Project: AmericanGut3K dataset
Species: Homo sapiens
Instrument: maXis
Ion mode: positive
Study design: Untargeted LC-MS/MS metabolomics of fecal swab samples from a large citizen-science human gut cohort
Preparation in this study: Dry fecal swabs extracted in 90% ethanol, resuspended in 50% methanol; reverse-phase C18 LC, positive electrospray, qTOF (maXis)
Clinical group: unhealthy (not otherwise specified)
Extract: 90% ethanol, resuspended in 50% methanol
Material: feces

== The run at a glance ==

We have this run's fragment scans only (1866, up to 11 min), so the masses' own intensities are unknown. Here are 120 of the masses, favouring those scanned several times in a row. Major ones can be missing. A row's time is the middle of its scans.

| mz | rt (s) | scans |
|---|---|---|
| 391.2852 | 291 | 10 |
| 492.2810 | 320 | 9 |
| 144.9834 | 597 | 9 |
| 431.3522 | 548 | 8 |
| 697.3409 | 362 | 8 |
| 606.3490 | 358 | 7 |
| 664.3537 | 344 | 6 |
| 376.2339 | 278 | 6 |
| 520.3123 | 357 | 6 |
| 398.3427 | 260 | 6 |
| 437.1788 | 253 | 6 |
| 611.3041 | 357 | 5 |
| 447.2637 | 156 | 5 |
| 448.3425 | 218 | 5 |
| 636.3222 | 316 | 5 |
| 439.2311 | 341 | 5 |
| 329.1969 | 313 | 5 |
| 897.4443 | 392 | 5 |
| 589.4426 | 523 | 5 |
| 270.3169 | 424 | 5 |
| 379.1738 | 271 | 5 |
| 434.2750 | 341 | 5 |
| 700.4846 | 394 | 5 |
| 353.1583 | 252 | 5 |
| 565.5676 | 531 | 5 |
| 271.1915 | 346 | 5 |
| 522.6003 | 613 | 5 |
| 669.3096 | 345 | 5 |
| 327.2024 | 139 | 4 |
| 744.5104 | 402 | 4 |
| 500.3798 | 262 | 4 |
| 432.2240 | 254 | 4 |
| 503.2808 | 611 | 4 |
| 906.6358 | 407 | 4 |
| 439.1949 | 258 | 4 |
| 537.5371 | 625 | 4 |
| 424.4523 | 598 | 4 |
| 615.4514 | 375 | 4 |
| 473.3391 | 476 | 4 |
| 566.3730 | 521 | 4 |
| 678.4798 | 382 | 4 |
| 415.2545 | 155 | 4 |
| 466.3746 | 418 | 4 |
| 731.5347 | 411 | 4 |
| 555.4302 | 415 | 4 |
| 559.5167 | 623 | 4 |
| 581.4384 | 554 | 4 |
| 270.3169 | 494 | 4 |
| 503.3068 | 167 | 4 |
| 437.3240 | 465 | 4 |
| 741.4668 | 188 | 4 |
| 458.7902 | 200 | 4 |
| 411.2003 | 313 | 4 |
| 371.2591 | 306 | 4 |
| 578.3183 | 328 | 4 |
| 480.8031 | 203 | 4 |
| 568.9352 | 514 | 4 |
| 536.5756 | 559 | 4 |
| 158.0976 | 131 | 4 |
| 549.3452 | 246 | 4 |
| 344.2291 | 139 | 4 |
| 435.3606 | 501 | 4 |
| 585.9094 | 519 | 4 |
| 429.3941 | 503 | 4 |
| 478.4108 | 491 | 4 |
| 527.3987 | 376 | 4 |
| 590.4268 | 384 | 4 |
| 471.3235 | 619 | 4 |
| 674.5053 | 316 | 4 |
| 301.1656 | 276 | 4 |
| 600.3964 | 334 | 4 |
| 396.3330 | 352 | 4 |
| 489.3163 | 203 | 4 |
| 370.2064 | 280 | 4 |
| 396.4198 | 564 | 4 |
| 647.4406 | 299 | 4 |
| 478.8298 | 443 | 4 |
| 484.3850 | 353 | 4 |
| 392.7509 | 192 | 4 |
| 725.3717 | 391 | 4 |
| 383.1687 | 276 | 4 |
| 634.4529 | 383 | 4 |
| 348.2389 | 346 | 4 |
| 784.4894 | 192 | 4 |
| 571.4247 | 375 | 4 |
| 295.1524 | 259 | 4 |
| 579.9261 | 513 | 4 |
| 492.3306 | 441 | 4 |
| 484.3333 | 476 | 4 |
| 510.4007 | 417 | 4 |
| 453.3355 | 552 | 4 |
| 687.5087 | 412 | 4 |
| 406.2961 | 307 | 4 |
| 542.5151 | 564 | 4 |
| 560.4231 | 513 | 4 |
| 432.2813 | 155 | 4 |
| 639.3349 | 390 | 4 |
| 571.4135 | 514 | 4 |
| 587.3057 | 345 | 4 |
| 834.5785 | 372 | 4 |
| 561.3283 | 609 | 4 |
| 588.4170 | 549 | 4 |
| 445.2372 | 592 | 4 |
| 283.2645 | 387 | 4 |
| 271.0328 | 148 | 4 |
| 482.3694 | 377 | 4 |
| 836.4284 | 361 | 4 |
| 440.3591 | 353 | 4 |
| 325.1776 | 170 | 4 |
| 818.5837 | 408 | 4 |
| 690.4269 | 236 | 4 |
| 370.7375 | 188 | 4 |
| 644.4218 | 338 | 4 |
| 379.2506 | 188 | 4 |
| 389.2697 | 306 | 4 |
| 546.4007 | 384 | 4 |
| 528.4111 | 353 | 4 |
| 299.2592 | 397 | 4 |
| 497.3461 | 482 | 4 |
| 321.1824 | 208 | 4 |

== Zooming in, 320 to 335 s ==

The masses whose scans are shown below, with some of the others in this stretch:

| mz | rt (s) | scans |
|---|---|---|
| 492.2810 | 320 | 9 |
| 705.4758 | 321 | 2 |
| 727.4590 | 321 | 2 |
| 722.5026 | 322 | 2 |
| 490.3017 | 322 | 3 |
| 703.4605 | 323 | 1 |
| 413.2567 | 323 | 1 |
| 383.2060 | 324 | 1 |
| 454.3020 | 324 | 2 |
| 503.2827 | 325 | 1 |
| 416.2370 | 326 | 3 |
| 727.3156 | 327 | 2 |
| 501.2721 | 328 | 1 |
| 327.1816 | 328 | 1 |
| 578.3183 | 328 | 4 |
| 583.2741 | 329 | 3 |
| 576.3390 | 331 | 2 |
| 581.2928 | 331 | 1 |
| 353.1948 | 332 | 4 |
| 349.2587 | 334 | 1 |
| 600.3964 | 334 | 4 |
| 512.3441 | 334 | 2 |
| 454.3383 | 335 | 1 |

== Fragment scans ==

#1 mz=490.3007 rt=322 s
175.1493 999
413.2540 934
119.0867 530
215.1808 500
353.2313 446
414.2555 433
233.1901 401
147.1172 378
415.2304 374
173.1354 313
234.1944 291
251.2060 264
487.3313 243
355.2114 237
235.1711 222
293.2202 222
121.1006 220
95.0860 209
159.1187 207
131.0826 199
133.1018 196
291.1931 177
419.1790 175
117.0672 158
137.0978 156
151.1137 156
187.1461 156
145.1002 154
Ion formula probably C24H44NO9+. This scan alone may not settle the call.

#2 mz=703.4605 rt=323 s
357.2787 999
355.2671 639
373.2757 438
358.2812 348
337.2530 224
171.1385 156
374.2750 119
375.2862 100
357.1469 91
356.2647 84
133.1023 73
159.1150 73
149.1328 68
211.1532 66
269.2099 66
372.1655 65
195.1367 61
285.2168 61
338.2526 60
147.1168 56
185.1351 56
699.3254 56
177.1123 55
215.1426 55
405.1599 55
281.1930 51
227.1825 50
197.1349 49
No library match. No formula scored well. Low-mass fragments fit 171.1385 C10H19O2+, 149.1328 C11H17+, 147.1168 C11H15+.

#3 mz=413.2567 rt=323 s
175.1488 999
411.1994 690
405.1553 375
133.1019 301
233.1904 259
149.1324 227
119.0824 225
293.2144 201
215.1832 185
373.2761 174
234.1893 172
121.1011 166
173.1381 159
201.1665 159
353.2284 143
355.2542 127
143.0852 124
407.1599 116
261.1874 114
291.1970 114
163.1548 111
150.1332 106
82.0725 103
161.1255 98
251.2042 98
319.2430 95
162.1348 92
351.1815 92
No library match. No formula scored well. Low-mass fragments fit 163.1548 C6H19N4O+, 149.1324 C11H17+, 143.0852 C11H11+, 121.1011 C9H13+.

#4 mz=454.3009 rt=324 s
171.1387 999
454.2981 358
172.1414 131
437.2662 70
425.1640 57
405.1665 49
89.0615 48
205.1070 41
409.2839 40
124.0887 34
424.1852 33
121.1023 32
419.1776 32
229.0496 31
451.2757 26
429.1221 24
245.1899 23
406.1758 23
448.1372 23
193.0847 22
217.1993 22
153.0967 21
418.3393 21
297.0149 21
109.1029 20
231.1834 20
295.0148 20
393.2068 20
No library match. Ranked ion formulas (unconfirmed): C21H44NO9+, score 0.27. Low-mass fragments fit 171.1387 C10H19O2+.

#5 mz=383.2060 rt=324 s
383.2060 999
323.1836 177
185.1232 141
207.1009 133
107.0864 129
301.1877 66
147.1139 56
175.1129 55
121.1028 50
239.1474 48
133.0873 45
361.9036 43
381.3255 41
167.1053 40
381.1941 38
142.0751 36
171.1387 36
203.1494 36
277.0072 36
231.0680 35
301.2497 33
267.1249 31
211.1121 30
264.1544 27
Ion formula probably C20H31O7+. This spectrum alone may not be enough to confirm it.

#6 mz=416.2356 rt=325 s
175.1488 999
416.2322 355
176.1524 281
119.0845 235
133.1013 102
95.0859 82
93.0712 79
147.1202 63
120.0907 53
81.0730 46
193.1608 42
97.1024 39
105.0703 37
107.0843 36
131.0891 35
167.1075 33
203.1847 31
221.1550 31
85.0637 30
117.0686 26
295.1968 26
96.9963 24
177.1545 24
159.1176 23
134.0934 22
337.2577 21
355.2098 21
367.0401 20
Tentatively Cc1cc(C(C)(C)C)cc(C)c1CN1CCN(c2ccc(S(N)(=O)=O)cc2)CC1 (C23H33N3O2S, [M+H]+). Estimated probability 0.51.
Ranked candidates for C23H33N3O2S [M+H]+:
- Cc1cc(C(C)(C)C)cc(C)c1CN1CCN(c2ccc(S(N)(=O)=O)cc2)CC1: 51%
- not listed: 49%
Annotated peaks:
- 95.0859 = C7H11+
- 119.0845 = C9H11+
- 147.1202 = C8H19S+
- 175.1488 = C13H19+
- 416.2322 = precursor

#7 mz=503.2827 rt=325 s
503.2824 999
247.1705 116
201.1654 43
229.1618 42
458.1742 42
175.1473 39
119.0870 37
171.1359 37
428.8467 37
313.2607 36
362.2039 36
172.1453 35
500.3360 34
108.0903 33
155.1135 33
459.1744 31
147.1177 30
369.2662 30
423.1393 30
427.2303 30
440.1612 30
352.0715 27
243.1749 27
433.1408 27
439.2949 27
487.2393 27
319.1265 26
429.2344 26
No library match. No formula scored well.

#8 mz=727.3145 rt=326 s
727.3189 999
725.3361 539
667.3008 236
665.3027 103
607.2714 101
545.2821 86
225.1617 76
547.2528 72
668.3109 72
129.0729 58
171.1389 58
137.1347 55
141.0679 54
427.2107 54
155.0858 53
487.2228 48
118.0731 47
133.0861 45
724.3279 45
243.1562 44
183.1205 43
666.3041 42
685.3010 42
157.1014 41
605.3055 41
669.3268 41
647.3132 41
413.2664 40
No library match. No formula scored well. Neutral losses: C6H12O6 to 547.2528. Low-mass fragments fit 157.1014 C12H13+, 155.0858 C12H11+.

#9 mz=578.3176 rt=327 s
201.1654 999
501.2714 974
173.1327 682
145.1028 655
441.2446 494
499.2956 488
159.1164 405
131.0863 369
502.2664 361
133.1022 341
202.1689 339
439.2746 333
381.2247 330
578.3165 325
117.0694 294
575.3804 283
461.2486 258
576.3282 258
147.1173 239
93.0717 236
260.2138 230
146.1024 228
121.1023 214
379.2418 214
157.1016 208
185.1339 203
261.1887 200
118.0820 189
Ion formula probably C27H48NO12+. This scan alone may not settle the call. Estimated probability 0.87.
Annotated peaks:
- 117.0694 = C9H9+
- 147.1173 = C11H15+
- 157.1016 = C12H13+
- 159.1164 = C12H15+
- 173.1327 = C13H17+
- 260.2138 = C18H28O+•
- 381.2247 = C21H33O6+
- 441.2446 = C23H37O8+
- 501.2714 = C25H41O10+ (loss of C2H7NO2)
- 502.2664 = C24H40NO10+ (loss of C3H8O2)
- 578.3165 = precursor

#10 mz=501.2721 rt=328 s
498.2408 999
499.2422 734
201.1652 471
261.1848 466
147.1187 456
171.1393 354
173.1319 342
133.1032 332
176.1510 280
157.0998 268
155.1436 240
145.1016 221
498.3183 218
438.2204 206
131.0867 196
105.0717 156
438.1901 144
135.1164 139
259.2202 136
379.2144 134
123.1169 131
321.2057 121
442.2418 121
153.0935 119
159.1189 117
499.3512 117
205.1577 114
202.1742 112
Ion formula probably C25H41O10+. This scan alone may not settle the call. Much of the strong signal is not assigned to this ion.

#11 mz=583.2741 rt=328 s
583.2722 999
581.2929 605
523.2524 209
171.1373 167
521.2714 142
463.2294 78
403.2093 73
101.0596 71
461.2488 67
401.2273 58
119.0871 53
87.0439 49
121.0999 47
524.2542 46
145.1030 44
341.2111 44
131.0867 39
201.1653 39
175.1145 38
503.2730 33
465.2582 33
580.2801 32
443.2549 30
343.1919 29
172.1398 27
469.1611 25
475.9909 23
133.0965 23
Ion formula probably C27H44NaO12+. This scan alone may not settle the call. Estimated probability 0.79.
Annotated peaks:
- 87.0439 = C4H7O2+
- 101.0596 = C5H9O2+
- 121.0999 = C9H13+
- 171.1373 = C10H19O2+
- 401.2273 = C22H34NaO5+
- 403.2093 = C21H32NaO6+
- 461.2488 = C24H38NaO7+
- 521.2714 = C26H42NaO9+ (loss of CH2O3)
- 583.2722 = precursor

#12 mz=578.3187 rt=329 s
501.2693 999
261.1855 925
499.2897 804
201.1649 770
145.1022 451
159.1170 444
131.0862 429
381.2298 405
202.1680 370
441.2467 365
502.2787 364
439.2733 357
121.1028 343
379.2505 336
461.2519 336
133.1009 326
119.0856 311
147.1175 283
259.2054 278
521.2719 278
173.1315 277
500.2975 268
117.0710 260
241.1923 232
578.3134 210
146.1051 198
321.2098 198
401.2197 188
Ion formula probably C27H48NO12+. This scan alone may not settle the call. Estimated probability 0.85.
Annotated peaks:
- 119.0856 = C9H11+
- 131.0862 = C10H11+
- 147.1175 = C11H15+
- 159.1170 = C12H15+
- 173.1315 = C13H17+
- 259.2054 = C18H27O+
- 261.1855 = C17H25O2+
- 379.2505 = C25H33NO2+•
- 381.2298 = C24H31NO3+•
- 441.2467 = C23H37O8+
- 461.2519 = C26H37O7+
- 499.2897 = C26H43O9+ (loss of CH5NO3)
- 500.2975 = C26H44O9+•
- 501.2693 = C25H41O10+ (loss of C2H7NO2)
- 502.2787 = C25H42O10+•
- 578.3134 = precursor

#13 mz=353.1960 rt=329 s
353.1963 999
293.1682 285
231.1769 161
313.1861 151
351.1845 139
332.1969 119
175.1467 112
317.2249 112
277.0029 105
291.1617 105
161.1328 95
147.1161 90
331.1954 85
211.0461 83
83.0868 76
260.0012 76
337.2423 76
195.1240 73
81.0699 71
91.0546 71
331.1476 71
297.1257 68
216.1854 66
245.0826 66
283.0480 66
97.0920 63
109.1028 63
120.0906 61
Ion formula probably C19H29O6+. This scan alone may not settle the call.

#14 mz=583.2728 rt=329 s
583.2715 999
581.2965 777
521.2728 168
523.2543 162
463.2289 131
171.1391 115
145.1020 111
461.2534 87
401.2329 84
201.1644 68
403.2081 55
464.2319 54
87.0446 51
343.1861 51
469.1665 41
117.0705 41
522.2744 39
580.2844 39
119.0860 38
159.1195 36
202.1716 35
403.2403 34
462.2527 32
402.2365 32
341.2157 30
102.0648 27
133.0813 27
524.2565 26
Ion formula probably C27H44NaO12+. This scan alone may not settle the call.

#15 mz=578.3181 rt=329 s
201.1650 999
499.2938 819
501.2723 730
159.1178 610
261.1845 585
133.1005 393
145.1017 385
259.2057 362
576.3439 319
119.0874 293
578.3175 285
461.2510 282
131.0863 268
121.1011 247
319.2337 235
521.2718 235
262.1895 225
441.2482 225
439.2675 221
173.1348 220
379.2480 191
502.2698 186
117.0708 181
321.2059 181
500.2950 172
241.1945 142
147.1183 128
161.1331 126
Ion formula probably C27H48NO12+. This scan alone may not settle the call.

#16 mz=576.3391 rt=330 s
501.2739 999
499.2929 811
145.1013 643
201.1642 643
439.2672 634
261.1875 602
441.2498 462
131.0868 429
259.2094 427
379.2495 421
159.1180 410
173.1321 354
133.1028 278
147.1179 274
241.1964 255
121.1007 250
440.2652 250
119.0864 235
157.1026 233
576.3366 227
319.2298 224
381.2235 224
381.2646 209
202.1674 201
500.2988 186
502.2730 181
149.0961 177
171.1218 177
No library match. No formula scored well. Low-mass fragments fit 173.1321 C13H17+, 149.0961 C10H13O+, 145.1013 C11H13+, 121.1007 C9H13+.

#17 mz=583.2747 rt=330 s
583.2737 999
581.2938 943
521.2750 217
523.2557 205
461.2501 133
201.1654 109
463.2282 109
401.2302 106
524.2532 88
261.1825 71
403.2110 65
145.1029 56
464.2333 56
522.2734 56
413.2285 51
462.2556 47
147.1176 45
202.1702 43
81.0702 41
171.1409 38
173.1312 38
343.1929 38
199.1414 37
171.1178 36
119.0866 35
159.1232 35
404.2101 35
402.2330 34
Ion formula probably C27H44NaO12+. This scan alone may not settle the call.

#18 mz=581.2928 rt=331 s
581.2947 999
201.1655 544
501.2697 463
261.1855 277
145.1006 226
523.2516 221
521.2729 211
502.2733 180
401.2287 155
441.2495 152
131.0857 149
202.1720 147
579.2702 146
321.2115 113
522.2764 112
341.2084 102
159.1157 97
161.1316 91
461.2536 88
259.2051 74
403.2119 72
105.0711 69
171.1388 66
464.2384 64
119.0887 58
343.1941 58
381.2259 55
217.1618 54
Ion formula probably C28H46NaO11+. Estimated probability 0.52.
Annotated peaks:
- 131.0857 = C10H11+
- 145.1006 = C11H13+
- 159.1157 = C12H15+
- 161.1316 = C12H17+
- 202.1720 = C15H22+•
- 259.2051 = C18H27O+
- 261.1855 = C17H25O2+
- 341.2084 = C20H30NaO3+
- 343.1941 = C14H31O9+
- 401.2287 = C22H34NaO5+
- 441.2495 = C23H37O8+
- 461.2536 = C26H37O7+
- 501.2697 = C25H41O10+ (loss of C3H5NaO)
- 522.2764 = C26H43NaO9+•
- 581.2947 = precursor

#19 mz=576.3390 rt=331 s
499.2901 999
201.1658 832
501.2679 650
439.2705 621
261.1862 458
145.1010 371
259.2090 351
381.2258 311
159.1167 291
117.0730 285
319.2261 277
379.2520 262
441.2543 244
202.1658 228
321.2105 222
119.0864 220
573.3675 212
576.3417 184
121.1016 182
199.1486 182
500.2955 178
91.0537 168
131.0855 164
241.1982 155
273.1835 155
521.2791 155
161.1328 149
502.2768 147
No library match. No formula scored well. Low-mass fragments fit 161.1328 C12H17+, 159.1167 C12H15+, 145.1010 C11H13+, 131.0855 C10H11+, 121.1016 C9H13+, 91.0537 C7H7+.

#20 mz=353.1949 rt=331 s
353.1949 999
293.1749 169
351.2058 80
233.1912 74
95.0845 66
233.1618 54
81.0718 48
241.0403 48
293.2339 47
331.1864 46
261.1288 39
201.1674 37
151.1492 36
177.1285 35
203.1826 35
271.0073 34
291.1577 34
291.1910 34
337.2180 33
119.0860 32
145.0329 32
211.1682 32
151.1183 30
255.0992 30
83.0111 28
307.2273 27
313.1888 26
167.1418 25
The ion is C17H30NaO6+. This scan alone may not settle the call.

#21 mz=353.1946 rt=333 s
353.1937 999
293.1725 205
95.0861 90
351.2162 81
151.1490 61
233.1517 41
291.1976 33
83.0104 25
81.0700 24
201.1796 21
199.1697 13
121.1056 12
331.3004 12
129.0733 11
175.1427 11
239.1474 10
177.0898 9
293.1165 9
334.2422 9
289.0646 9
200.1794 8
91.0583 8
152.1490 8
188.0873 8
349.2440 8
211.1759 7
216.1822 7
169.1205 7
The ion is C17H30NaO6+. This scan alone may not settle the call. Estimated probability 0.92.
Annotated peaks:
- 81.0700 = C6H9+
- 83.0104 = C2H4NaO2+
- 95.0861 = C7H11+
- 177.0898 = C11H13O2+
- 199.1697 = C12H23O2+
- 239.1474 = C10H23O6+
- 293.1725 = C15H26NaO4+ (loss of C2H4O2)
- 353.1937 = precursor

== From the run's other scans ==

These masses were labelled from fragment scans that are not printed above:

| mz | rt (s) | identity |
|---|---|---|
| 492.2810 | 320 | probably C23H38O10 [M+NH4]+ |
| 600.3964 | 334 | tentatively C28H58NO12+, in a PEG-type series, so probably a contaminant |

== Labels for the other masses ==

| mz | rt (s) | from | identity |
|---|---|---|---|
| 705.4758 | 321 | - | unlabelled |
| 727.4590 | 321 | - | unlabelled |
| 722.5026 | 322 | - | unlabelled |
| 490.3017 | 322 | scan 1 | tentatively C24H44NO9+ |
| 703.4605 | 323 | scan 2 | unlabelled |
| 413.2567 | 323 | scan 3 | unlabelled |
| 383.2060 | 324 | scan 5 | tentatively C20H31O7+ |
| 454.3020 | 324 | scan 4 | unlabelled |
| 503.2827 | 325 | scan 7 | unlabelled |
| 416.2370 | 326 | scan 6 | tentatively Cc1cc(C(C)(C)C)cc(C)c1CN1CCN(c2ccc(S(N)(=O)=O)cc2)CC1, C23H33N3O2S [M+H]+ |
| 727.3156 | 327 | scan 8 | unlabelled |
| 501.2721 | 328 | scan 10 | tentatively C25H41O10+ (the spectrum may be mixed) |
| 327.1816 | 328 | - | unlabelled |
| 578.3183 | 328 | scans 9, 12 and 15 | tentatively C27H48NO12+ |
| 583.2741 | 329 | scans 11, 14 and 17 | tentatively C27H44NaO12+ |
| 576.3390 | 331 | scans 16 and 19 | unlabelled |
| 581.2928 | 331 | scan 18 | tentatively C28H46NaO11+ |
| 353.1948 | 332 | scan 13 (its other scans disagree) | tentatively C19H29O6+ |
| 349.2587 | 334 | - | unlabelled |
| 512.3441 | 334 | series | likely a PEG-type polymer or detergent, one of a series 44.026 Da apart in neutral mass |
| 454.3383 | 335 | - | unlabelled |